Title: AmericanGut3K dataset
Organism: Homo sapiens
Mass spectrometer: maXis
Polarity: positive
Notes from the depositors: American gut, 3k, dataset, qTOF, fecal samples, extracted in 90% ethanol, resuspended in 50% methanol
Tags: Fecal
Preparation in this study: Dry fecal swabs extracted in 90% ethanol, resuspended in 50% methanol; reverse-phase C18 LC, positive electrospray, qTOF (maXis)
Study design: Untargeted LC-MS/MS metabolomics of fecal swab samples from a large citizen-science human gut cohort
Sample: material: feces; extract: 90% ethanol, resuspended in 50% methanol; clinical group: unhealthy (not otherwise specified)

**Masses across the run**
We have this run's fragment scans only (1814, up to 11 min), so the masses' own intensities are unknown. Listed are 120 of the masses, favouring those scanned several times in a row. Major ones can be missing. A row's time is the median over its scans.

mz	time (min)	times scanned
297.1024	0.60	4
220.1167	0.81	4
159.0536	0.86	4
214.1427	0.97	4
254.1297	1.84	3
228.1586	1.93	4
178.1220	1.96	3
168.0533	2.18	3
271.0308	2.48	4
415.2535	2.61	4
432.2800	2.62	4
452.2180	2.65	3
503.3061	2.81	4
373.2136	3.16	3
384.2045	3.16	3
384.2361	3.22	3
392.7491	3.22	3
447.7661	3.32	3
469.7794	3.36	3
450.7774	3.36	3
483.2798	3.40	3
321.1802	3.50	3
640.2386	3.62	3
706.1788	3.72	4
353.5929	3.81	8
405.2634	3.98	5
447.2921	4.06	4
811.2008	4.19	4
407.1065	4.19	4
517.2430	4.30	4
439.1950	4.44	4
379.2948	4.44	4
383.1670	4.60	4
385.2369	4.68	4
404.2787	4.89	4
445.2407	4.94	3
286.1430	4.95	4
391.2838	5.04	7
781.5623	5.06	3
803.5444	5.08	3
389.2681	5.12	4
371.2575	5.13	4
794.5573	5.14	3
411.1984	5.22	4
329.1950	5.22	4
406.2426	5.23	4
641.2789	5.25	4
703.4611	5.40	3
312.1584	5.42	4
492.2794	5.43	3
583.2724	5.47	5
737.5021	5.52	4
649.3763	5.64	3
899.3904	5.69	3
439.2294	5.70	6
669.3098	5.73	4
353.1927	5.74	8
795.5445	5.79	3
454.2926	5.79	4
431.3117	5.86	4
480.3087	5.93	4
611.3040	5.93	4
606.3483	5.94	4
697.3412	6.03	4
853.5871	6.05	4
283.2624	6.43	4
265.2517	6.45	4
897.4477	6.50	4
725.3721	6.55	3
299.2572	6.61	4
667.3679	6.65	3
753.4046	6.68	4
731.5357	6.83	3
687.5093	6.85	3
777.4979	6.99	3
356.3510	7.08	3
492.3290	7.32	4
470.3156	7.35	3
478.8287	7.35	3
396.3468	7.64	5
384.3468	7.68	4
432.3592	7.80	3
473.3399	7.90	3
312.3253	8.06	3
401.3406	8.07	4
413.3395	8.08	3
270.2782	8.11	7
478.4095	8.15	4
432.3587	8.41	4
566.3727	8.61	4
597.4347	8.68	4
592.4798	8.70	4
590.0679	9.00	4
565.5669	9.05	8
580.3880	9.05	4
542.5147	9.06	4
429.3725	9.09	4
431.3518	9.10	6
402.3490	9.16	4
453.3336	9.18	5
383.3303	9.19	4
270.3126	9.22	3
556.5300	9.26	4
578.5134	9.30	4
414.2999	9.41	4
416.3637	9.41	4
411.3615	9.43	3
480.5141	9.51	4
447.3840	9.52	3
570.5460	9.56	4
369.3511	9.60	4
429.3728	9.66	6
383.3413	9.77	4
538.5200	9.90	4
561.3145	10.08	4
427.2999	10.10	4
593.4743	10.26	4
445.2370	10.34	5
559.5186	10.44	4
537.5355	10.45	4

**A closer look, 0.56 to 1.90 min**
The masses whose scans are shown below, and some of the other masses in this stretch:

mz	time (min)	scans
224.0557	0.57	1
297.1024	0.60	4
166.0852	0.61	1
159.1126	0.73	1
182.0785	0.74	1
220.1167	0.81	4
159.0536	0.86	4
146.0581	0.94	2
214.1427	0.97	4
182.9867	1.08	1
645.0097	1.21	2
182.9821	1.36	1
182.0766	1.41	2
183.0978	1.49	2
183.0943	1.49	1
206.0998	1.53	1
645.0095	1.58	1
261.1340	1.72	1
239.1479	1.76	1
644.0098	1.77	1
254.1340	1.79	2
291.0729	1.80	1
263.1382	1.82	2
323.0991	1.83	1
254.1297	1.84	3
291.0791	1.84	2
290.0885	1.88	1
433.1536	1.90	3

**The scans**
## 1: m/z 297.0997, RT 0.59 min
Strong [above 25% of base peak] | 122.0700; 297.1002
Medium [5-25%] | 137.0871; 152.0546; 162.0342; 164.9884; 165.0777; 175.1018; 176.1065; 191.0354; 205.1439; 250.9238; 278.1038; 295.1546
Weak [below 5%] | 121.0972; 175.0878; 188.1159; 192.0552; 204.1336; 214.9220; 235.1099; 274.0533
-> Best ion formula, uncertain: C12H17N4O3S+. This scan alone may not settle the call.
Peak formulas, by exact mass: m/z 297.1002 C12H17N4O3S+ precursor | m/z 205.1439 C11H17N4+ (loss of CO3S) | m/z 191.0354 C8H7N4S+ (loss of C4H10O3) | m/z 188.1159 C11H14N3+ (loss of CH3NO3S) | m/z 176.1065 C11H14NO+ (loss of CH3N3O2S) | m/z 165.0777 C4H13N4OS+ (loss of C8H4O2) | m/z 122.0700 C6H8N3+ (loss of C6H9NO3S) | m/z 121.0972 C4H13N2O2+ (loss of C8H4N2OS)

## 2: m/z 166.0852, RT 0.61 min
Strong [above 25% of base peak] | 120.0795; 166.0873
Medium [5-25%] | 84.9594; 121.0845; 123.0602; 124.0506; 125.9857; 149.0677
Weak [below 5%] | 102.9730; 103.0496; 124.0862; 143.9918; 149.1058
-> Best structure, with high confidence: Phenylalanine, NC(Cc1ccccc1)C(=O)O (C9H11NO2, [M+H]+). Class: Carboxylic acids and derivatives.
Structure candidates for C9H11NO2 [M+H]+, most likely first: Phenylalanine, NC(Cc1ccccc1)C(=O)O: 96% | not listed: 4%
Peak formulas, by exact mass: m/z 120.0795 C8H10N+ phenylalanine immonium

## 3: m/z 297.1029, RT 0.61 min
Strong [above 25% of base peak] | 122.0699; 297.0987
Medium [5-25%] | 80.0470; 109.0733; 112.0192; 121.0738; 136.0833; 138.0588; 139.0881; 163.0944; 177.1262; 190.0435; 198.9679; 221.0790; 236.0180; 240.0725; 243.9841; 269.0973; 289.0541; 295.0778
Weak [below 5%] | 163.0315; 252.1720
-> Best ion formula, uncertain: C12H17N4O3S+. This scan alone may not settle the call.
Peak formulas, by exact mass: m/z 297.0987 C12H17N4O3S+ precursor | m/z 163.0315 C8H7N2S+ (loss of C4H10N2O3) | m/z 122.0699 C6H8N3+ (loss of C6H9NO3S) | m/z 121.0738 C7H9N2+ (loss of C5H8N2O3S)

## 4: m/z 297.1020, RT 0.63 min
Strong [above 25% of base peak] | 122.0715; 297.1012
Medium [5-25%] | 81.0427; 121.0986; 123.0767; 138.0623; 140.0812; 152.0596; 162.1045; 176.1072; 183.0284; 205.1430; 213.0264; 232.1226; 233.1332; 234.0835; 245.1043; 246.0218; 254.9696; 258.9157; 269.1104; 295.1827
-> Best ion formula, uncertain: C12H17N4O3S+. This scan alone may not settle the call.
Peak formulas, by exact mass: m/z 297.1012 C12H17N4O3S+ precursor | m/z 234.0835 C11H12N3O3+ (loss of CH5NS) | m/z 205.1430 C11H17N4+ (loss of CO3S) | m/z 140.0812 C6H10N3O+ (loss of C6H7NO2S) | m/z 81.0427 C4H5N2+

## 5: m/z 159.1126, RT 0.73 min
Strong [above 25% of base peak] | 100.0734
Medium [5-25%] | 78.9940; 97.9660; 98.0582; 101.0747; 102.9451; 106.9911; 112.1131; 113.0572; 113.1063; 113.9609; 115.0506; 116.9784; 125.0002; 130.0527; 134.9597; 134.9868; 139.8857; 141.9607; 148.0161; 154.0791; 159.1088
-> C7H15N2O2+; most likely C7H14N2O2 as [M+H]+. No structure assigned. Some main peaks are unassigned, so the spectrum may be mixed.

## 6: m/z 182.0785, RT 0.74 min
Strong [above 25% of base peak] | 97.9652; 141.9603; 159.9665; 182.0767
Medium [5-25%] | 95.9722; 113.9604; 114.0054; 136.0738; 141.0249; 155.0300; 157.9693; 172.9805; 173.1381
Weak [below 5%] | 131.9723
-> Reads as inorganic or metal-containing ion.

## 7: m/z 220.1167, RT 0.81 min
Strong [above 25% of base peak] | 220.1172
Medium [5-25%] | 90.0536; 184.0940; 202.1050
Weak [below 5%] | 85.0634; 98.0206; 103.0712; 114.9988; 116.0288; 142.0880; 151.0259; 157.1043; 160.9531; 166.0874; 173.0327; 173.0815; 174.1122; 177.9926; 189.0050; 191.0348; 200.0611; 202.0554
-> [M+H]+ of C9H17NO5, probably pantothenic acid, CC(C)(CO)C(O)C(=O)NCCC(=O)O. Class: Organooxygen compounds. This scan alone may not settle the call.
Structure candidates for C9H17NO5 [M+H]+, most likely first: pantothenic acid, CC(C)(CO)C(O)C(=O)NCCC(=O)O: 85% | not listed: 15%
Peak formulas, by exact mass: m/z 220.1172 C9H18NO5+ precursor | m/z 202.1050 C9H16NO4+ (loss of H2O) | m/z 184.0940 C9H14NO3+ (loss of 2 H2O) | m/z 174.1122 C8H16NO3+ (loss of CH2O2) | m/z 90.0536 C3H8NO2+ (loss of C6H10O3) | m/z 85.0634 C5H9O+ (loss of C4H9NO4)

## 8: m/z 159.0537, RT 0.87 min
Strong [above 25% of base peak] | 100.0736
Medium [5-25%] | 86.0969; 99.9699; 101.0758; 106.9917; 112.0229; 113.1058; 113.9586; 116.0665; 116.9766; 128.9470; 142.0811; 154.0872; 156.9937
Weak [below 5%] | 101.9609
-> Not annotated.

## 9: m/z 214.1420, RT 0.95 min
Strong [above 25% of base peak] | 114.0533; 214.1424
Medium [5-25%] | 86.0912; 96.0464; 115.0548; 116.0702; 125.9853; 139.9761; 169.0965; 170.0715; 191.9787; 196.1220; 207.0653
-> The ion is C11H20NO3+. This scan alone may not settle the call.

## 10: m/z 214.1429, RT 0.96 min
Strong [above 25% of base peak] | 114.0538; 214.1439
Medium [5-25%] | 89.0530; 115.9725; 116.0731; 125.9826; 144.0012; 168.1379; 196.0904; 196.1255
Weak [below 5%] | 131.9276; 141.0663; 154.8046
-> C11H20NO3+; most likely C11H19NO3 as [M+H]+. No structure assigned. This scan alone may not settle the call.
Peak formulas, by exact mass: m/z 214.1439 C11H20NO3+ precursor | m/z 168.1379 C10H18NO+ (loss of CH2O2) | m/z 114.0538 C5H8NO2+ (loss of C6H12O)

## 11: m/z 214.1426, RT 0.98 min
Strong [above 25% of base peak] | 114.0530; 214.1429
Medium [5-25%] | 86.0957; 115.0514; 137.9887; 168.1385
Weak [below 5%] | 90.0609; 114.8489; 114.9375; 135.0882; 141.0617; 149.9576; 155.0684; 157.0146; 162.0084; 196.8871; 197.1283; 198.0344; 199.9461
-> Best ion formula, uncertain: C11H20NO3+.
Peak formulas, by exact mass: m/z 214.1429 C11H20NO3+ precursor | m/z 114.0530 C5H8NO2+ (loss of C6H12O) | m/z 86.0957 C5H12N+ (loss of C6H8O3)

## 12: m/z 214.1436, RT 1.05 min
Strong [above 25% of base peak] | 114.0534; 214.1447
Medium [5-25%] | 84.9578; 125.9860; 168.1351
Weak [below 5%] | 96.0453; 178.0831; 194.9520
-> Ranked ion formulas (unconfirmed): C11H20NO3+, score 0.68. The first would be C11H19NO3 as [M+H]+.

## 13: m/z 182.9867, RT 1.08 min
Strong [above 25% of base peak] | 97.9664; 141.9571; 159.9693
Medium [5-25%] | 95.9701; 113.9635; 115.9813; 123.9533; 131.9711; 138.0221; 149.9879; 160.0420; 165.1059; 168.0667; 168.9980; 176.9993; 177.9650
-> Reads as inorganic or metal-containing ion.

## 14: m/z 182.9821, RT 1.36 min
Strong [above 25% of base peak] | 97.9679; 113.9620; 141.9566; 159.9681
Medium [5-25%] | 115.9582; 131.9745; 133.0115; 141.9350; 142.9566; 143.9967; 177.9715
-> Reads as inorganic or metal-containing ion.

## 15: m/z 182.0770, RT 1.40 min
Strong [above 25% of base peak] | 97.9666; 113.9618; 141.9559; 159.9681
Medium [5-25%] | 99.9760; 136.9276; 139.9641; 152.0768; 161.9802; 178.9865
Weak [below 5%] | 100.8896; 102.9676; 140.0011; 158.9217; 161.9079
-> Reads as inorganic or metal-containing ion.

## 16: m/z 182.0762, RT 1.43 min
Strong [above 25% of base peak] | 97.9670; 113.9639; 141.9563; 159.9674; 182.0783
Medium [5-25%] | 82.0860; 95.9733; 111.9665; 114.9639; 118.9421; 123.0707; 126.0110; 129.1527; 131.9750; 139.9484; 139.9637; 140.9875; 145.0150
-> Reads as inorganic or metal-containing ion.

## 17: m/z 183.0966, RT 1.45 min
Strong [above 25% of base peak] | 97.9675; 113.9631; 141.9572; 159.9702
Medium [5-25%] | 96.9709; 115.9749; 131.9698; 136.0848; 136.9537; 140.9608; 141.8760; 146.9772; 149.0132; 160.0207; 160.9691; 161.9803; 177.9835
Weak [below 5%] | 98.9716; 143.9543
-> Reads as inorganic or metal-containing ion.

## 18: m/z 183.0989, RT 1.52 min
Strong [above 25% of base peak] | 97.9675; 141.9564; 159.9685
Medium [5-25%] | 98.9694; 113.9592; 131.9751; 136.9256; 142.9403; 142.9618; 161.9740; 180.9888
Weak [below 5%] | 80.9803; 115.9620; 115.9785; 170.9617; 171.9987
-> Reads as inorganic or metal-containing ion.

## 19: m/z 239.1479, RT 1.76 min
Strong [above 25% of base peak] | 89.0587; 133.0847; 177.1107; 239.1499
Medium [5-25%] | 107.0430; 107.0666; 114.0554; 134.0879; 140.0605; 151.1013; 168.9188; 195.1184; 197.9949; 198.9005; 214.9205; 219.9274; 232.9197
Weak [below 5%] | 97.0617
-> Ranked ion formulas (unconfirmed): C10H23O6+, score 0.27. Fragments with one fitting formula: 89.0587 C4H9O2+. Often a marker: 89.0587 (polyethylene glycol unit); isomers are possible.

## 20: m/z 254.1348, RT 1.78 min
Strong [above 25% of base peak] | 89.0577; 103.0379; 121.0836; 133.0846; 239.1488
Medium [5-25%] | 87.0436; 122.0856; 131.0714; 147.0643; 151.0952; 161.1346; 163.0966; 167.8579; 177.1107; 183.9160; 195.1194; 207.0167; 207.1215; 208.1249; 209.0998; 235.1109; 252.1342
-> C11H21NNaO4+; most likely C11H21NO4 as [M+Na]+. No structure assigned. Another ion of the same compound would help confirm this.
Peak formulas, by exact mass: m/z 177.1107 C8H17O4+ (loss of C3H4NNa) | m/z 151.0952 C6H15O4+ (loss of C5H6NNa) | m/z 147.0643 C6H11O4+ (loss of C5H10NNa) | m/z 133.0846 C6H13O3+ (loss of C5H8NNaO) | m/z 121.0836 C5H13O3+ (loss of C6H8NNaO) | m/z 103.0379 C4H7O3+ (loss of C7H14NNaO) | m/z 89.0577 C4H9O2+ (loss of C7H12NNaO2) | m/z 87.0436 C4H7O2+ (loss of C7H14NNaO2)

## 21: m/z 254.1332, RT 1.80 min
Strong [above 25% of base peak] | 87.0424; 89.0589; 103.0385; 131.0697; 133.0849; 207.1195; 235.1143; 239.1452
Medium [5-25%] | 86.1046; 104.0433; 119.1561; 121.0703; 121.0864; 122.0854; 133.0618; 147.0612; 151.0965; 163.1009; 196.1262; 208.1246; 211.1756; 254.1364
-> Reads as magnesium adduct ion (MgC8H21N3O3Na+).

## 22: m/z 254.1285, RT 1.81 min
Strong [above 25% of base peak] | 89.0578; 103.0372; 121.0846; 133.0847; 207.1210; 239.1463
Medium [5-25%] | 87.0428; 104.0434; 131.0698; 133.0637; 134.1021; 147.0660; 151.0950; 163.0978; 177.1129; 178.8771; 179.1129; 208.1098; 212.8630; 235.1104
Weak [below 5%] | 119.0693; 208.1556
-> Unknown.

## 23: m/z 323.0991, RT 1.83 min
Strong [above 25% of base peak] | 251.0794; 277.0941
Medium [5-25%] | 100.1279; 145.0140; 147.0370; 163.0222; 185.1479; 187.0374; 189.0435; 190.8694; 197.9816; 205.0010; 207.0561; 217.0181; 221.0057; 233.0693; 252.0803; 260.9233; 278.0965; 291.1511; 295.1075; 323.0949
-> Reads as metal adduct ion.

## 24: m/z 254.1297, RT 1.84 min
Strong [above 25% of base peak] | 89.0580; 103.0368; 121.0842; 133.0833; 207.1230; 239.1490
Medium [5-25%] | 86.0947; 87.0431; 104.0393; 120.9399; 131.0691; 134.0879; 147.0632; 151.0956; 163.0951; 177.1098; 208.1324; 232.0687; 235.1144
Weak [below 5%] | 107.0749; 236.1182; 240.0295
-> Fragments with one fitting formula: 86.0947 C5H12N+.

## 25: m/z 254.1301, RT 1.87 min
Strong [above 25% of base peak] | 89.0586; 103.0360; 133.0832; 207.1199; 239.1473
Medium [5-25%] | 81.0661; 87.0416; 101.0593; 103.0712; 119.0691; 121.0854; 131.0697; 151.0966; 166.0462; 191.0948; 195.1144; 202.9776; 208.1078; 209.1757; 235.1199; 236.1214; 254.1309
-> Unassigned.

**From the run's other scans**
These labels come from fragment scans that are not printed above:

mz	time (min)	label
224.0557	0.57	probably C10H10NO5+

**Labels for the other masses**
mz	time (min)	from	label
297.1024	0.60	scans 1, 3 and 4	tentatively C12H17N4O3S+
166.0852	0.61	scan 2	Phenylalanine, C9H11NO2 [M+H]+
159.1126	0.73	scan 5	probably C7H14N2O2 [M+H]+ (the spectrum may be mixed)
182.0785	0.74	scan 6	probably an inorganic or metal-containing ion
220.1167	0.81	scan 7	likely pantothenic acid, C9H17NO5 [M+H]+
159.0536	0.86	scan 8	unlabelled
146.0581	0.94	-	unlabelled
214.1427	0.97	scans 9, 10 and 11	probably C11H19NO3 [M+H]+
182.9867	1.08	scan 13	probably an inorganic or metal-containing ion
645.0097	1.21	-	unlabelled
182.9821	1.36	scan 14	probably an inorganic or metal-containing ion
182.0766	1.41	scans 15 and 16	probably an inorganic or metal-containing ion
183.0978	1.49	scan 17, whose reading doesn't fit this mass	unlabelled
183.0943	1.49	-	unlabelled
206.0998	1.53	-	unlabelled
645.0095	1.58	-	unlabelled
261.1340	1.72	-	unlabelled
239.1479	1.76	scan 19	unlabelled
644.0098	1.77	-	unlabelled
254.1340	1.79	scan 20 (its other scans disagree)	probably C11H21NO4 [M+Na]+
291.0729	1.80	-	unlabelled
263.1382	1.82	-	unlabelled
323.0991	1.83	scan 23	probably a metal adduct ion
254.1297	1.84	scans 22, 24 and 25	unlabelled
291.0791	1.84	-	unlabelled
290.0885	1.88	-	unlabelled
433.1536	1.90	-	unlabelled